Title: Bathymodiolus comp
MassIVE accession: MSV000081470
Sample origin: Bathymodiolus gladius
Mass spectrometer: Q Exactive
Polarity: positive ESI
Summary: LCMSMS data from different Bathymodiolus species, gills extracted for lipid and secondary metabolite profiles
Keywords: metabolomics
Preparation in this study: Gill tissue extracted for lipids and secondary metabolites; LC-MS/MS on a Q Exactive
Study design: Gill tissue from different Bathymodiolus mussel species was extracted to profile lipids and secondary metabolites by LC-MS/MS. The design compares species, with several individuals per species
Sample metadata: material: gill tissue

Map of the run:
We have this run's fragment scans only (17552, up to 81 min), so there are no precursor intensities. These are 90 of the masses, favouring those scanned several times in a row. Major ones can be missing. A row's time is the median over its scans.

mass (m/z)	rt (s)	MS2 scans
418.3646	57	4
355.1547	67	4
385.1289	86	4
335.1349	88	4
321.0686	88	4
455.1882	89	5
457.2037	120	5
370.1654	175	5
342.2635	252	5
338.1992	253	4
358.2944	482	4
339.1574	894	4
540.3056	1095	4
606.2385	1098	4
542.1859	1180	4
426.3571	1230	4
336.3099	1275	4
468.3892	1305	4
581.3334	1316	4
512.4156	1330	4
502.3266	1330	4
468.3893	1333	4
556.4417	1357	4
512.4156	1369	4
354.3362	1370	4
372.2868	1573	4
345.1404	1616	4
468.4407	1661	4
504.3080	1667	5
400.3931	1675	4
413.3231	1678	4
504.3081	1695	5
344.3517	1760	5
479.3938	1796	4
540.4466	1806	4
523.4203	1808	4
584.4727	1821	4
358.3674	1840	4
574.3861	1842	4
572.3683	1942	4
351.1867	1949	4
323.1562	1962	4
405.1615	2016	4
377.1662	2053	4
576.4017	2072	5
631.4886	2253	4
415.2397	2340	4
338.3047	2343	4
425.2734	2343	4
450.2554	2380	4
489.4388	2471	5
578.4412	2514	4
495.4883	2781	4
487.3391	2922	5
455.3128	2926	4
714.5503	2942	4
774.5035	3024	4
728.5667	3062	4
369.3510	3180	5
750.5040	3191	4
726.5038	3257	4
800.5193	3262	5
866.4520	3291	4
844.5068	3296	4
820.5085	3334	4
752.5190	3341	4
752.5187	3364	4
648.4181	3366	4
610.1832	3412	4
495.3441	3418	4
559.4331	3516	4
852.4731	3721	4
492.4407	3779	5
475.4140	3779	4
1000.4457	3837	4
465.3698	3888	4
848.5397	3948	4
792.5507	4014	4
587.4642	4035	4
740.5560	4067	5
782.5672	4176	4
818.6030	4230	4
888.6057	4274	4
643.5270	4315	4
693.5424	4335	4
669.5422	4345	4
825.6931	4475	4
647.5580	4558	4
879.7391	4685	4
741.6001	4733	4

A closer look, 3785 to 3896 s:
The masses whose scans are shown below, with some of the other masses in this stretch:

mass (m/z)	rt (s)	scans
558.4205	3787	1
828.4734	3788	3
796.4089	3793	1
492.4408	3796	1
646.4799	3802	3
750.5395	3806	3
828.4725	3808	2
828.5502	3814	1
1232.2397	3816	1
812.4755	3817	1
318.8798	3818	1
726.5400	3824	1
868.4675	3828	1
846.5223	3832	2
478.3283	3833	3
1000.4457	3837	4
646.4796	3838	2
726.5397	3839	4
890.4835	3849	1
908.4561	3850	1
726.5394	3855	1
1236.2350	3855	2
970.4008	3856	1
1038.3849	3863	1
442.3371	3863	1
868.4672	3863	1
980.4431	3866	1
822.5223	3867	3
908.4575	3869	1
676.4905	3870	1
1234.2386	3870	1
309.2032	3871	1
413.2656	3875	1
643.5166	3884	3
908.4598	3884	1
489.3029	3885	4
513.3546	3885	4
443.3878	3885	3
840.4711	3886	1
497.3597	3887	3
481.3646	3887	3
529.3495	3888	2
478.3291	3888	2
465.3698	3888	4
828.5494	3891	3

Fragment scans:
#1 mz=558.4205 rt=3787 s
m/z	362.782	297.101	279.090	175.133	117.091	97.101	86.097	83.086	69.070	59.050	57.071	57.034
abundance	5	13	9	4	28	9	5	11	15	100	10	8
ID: [M+NH4]+ of C27H56O10; probably PPG (9), CC(O)COC(C)COC(C)COC(C)COC(C)COC(C)COC(C)COC(C)COC(C)CO or a near isomer. (p = 0.84). Class: Organooxygen compounds.
Peaks: 175.133 C9H19O3+; 117.091 C6H13O2+; 97.101 C7H13+; 83.086 C6H11+; 69.070 C5H9+; 59.050 C3H7O+; 57.071 C4H9+; 57.034 C3H5O+
Structure candidates for C27H56O10 [M+NH4]+, most likely first: PPG (9), CC(O)COC(C)COC(C)COC(C)COC(C)COC(C)COC(C)COC(C)COC(C)CO: 29%; not listed: 71%

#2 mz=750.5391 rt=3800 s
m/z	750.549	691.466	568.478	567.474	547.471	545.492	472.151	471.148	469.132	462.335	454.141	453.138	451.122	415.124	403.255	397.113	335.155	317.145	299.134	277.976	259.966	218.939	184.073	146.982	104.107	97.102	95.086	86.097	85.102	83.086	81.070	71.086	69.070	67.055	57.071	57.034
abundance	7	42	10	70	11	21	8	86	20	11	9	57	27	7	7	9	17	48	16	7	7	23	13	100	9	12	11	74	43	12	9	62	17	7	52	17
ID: Ion formula probably C41H78NNaO7P+.
Peaks: 750.549 C41H78NNaO7P+ (precursor); 547.471 C33H64NaO4+; 545.492 C34H66NaO3+; 146.982 C2H5NaO4P+; 104.107 C5H14NO+; 97.102 C7H13+; 95.086 C7H11+; 86.097 C5H12N+; 85.102 C6H13+; 83.086 C6H11+; 81.070 C6H9+; 71.086 C5H11+; 69.070 C5H9+; 67.055 C5H7+; 57.071 C4H9+; 57.034 C3H5O+

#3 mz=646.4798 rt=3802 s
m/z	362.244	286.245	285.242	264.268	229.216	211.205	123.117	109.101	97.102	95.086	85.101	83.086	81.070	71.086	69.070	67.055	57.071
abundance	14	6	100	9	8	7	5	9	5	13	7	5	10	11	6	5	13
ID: Ion formula probably C35H69NO7P+.

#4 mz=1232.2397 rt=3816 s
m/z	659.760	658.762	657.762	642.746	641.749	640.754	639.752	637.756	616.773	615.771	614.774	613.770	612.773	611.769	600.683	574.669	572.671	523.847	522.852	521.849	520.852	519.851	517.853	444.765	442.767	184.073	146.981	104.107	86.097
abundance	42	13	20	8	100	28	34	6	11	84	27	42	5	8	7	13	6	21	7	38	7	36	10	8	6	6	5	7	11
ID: Low-mass fragments fit 104.107 C5H14NO+, 86.097 C5H12N+.

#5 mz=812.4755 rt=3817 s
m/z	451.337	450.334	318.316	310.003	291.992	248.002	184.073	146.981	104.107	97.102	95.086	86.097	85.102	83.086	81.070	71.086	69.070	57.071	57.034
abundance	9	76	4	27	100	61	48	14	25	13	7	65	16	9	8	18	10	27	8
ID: Low-mass fragments fit 104.107 C5H14NO+, 97.102 C7H13+, 95.086 C7H11+, 86.097 C5H12N+, 85.102 C6H13+, 83.086 C6H11+, 81.070 C6H9+, 71.086 C5H11+, 69.070 C5H9+, 57.071 C4H9+, 57.034 C3H5O+.

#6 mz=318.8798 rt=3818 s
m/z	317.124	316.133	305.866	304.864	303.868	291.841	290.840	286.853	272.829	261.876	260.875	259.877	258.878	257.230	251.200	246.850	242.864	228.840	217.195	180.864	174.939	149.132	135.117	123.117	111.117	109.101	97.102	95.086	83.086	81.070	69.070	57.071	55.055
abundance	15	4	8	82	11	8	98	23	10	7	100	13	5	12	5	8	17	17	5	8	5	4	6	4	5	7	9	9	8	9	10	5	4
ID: Reads as inorganic or metal-containing ion. (p = 0.80)

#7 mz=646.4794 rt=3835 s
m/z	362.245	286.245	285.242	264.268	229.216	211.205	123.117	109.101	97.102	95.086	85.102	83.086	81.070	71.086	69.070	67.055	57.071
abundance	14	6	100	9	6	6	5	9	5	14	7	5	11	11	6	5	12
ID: Ion formula probably C35H69NO7P+.

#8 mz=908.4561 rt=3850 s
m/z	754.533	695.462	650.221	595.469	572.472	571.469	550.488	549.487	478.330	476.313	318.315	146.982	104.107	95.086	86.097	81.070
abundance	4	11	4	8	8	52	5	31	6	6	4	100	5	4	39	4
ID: Low-mass fragments fit 104.107 C5H14NO+, 86.097 C5H12N+.

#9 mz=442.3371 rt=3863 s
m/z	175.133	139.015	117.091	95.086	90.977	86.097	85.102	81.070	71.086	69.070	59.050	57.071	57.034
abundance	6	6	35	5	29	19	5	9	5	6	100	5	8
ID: [M+NH4]+ of C21H44O8; probably PPG (7), CC(O)COC(C)COC(C)COC(C)COC(C)COC(C)COC(C)CO or a near isomer. (p = 0.89). Class: Organooxygen compounds.
Peaks: 175.133 C9H19O3+; 117.091 C6H13O2+; 95.086 C7H11+; 85.102 C6H13+; 81.070 C6H9+; 71.086 C5H11+; 69.070 C5H9+; 59.050 C3H7O+; 57.071 C4H9+; 57.034 C3H5O+
Structure candidates for C21H44O8 [M+NH4]+, most likely first: PPG (7), CC(O)COC(C)COC(C)COC(C)COC(C)COC(C)COC(C)CO: 33%; CC(O)COCC(C)OCC(C)OCC(C)OCC(C)OCC(C)OCC(C)O: 6%; not listed: 61%

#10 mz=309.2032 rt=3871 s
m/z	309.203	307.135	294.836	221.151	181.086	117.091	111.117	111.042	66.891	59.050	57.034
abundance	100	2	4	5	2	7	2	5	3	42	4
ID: Tentatively 2,2,4-Trimethyl-1,3-pentadienol diisobutyrate, CC(C)C(=O)OCC(C)(C)C(OC(=O)C(C)C)C(C)C or a related isomer (C16H30O4, [M+Na]+). (p = 0.60).
Peaks: 309.203 C16H30NaO4+ (precursor); 221.151 C12H22NaO2+ (loss of C4H8O2); 117.091 C6H13O2+; 111.117 C8H15+; 111.042 C4H8NaO2+; 59.050 C3H7O+; 57.034 C3H5O+
Structure candidates for C16H30O4 [M+Na]+, most likely first: 2,2,4-Trimethyl-1,3-pentadienol diisobutyrate, CC(C)C(=O)OCC(C)(C)C(OC(=O)C(C)C)C(C)C: 30%; not listed: 70%

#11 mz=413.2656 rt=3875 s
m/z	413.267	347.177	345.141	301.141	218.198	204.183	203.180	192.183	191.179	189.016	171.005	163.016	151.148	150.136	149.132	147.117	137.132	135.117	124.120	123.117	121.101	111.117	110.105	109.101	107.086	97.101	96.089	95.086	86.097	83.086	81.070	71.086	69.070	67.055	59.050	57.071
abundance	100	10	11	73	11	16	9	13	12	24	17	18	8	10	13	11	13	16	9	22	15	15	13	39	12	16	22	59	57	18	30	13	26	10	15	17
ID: Low-mass fragments fit 151.148 C11H19+, 149.132 C11H17+, 147.117 C11H15+, 137.132 C10H17+, 135.117 C10H15+, 123.117 C9H15+, 121.101 C9H13+, 111.117 C8H15+, 109.101 C8H13+, 107.086 C8H11+, 97.101 C7H13+, 95.086 C7H11+, 86.097 C5H12N+, 83.086 C6H11+, 81.070 C6H9+, 71.086 C5H11+, 69.070 C5H9+, 67.055 C5H7+.

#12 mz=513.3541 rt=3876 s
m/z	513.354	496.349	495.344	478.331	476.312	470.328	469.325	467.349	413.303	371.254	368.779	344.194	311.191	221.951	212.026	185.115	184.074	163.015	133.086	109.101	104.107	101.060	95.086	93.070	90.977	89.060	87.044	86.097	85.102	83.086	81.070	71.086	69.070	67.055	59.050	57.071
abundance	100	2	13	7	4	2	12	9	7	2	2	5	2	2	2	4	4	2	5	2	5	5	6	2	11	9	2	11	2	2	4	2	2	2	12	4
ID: Losses from the precursor: H2O to 495.344. Low-mass fragments fit 133.086 C6H13O3+, 109.101 C8H13+, 104.107 C5H14NO+, 101.060 C5H9O2+, 95.086 C7H11+, 93.070 C7H9+, 89.060 C4H9O2+, 87.044 C4H7O2+, 86.097 C5H12N+, 85.102 C6H13+, 83.086 C6H11+, 81.070 C6H9+, 71.086 C5H11+, 69.070 C5H9+, 67.055 C5H7+, 57.071 C4H9+.

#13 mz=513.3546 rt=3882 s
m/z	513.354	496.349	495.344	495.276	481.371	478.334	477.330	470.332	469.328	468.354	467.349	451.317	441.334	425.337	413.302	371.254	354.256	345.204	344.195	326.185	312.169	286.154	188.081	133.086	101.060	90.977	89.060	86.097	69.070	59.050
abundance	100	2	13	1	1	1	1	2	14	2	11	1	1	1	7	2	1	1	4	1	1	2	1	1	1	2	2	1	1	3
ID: Ion formula probably C30H50NaO5+.

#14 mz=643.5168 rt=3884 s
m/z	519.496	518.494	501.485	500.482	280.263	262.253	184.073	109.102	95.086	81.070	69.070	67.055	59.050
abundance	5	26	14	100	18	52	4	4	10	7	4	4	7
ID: Tentatively CCCCCCCCCC=CCCC=CC(O)C(COP(=O)(O)CCN)NC(=O)CCCCCCCCCCCCCCC or a related isomer (C36H71N2O5P, [M+H]+). (p = 0.52). Class: Sphingolipids.
Peaks: 518.494 C34H64NO2+; 500.482 C34H62NO+; 280.263 C18H34NO+; 262.253 C18H32N+; 184.073 C5H15NO4P+; 109.102 C8H13+; 95.086 C7H11+; 81.070 C6H9+; 69.070 C5H9+; 67.055 C5H7+; 59.050 C3H7O+
Structure candidates for C36H71N2O5P [M+H]+, most likely first: CCCCCCCCCC=CCCC=CC(O)C(COP(=O)(O)CCN)NC(=O)CCCCCCCCCCCCCCC: 28%; not listed: 72%

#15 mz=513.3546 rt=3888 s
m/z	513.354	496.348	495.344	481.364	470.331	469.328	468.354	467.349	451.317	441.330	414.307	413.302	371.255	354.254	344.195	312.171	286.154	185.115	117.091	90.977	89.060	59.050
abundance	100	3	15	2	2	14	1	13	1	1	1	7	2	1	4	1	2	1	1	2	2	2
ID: Ion formula probably C30H50NaO5+.

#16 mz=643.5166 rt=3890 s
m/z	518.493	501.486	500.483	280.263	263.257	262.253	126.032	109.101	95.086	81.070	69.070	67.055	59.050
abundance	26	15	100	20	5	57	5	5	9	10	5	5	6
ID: Tentatively CCCCCCCCCC=CCCC=CC(O)C(COP(=O)(O)CCN)NC(=O)CCCCCCCCCCCCCCC or a related isomer (C36H71N2O5P, [M+H]+). (p = 0.52). Class: Sphingolipids.
Peaks: 518.493 C34H64NO2+; 500.483 C34H62NO+; 126.032 C2H9NO3P+; 109.101 C8H13+; 95.086 C7H11+; 81.070 C6H9+; 69.070 C5H9+; 67.055 C5H7+; 59.050 C3H7O+
Structure candidates for C36H71N2O5P [M+H]+, most likely first: CCCCCCCCCC=CCCC=CC(O)C(COP(=O)(O)CCN)NC(=O)CCCCCCCCCCCCCCC: 28%; not listed: 72%

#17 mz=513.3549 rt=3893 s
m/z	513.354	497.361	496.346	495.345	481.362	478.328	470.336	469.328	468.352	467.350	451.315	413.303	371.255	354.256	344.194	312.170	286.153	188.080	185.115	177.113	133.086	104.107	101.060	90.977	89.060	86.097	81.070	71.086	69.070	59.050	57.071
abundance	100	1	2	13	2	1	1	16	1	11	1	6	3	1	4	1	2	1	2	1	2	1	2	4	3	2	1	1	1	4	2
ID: Low-mass fragments fit 101.060 C5H9O2+, 89.060 C4H9O2+, 86.097 C5H12N+, 81.070 C6H9+, 71.086 C5H11+, 57.071 C4H9+. Formula candidates: C27H49N2O7+, score 0.34.

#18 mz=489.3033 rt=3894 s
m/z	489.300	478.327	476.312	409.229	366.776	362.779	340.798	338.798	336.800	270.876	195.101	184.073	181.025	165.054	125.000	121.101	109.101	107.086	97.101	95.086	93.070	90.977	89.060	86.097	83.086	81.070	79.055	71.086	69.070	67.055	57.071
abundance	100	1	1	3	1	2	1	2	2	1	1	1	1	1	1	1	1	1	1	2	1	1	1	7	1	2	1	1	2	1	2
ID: Low-mass fragments fit 109.101 C8H13+, 107.086 C8H11+, 97.101 C7H13+, 95.086 C7H11+, 93.070 C7H9+, 89.060 C4H9O2+, 86.097 C5H12N+, 83.086 C6H11+, 81.070 C6H9+, 79.055 C6H7+, 71.086 C5H11+, 69.070 C5H9+, 67.055 C5H7+.

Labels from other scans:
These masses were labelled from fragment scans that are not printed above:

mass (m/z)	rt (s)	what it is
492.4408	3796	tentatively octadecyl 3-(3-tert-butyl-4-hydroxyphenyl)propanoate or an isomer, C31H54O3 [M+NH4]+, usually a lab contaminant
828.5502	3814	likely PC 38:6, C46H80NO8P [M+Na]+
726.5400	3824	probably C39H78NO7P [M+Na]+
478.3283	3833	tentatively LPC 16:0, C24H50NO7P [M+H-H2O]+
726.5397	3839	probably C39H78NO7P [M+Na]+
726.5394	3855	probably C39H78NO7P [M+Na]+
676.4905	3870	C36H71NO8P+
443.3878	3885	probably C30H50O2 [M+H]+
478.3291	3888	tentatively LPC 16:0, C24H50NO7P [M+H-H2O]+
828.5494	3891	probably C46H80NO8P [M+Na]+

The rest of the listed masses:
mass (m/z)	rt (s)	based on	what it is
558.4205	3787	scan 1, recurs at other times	likely PPG (9) or an isomer, C27H56O10 [M+NH4]+, usually a lab contaminant (perhaps background, or a peak's tail)
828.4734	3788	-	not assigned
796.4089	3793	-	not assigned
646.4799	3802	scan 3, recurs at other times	tentatively C35H69NO7P+ (perhaps background, or a peak's tail)
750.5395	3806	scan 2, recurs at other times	tentatively C41H78NNaO7P+ (perhaps background, or a peak's tail)
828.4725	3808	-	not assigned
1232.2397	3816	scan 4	not assigned
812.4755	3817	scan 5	not assigned
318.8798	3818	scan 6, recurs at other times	probably an inorganic or metal-containing ion (perhaps background, or a peak's tail)
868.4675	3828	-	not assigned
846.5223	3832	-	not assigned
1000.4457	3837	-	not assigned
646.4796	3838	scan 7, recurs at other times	tentatively C35H69NO7P+ (perhaps background, or a peak's tail)
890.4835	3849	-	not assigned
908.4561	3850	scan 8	not assigned
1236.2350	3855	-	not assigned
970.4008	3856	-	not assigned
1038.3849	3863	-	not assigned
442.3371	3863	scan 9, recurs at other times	likely PPG (7) or an isomer, C21H44O8 [M+NH4]+, usually a lab contaminant (perhaps background, or a peak's tail)
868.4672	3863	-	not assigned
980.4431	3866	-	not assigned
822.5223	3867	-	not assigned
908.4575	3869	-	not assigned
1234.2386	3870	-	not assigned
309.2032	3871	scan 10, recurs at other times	tentatively 2,2,4-Trimethyl-1,3-pentadienol diisobutyrate or an isomer, C16H30O4 [M+Na]+, usually a lab contaminant (perhaps background, or a peak's tail)
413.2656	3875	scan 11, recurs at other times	not assigned (perhaps background, or a peak's tail)
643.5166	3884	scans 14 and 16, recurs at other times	tentatively CCCCCCCCCC=CCCC=CC(O)C(COP(=O)(O)CCN)NC(=O)CCCCCCCCCCCCCCC or an isomer, C36H71N2O5P [M+H]+ (perhaps background, or a peak's tail)
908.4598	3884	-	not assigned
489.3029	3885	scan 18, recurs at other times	not assigned (perhaps background, or a peak's tail)
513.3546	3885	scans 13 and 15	tentatively C30H50NaO5+
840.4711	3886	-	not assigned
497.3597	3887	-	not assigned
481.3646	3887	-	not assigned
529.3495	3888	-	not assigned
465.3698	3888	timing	probably [M+Na]+ of the molecule that gives 443.3878 (C30H50O2)

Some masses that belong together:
- At 3885 s, 2 masses probably come from one molecule, C30H50O2: 443.3878 [M+H]+ and 465.3698 [M+Na]+.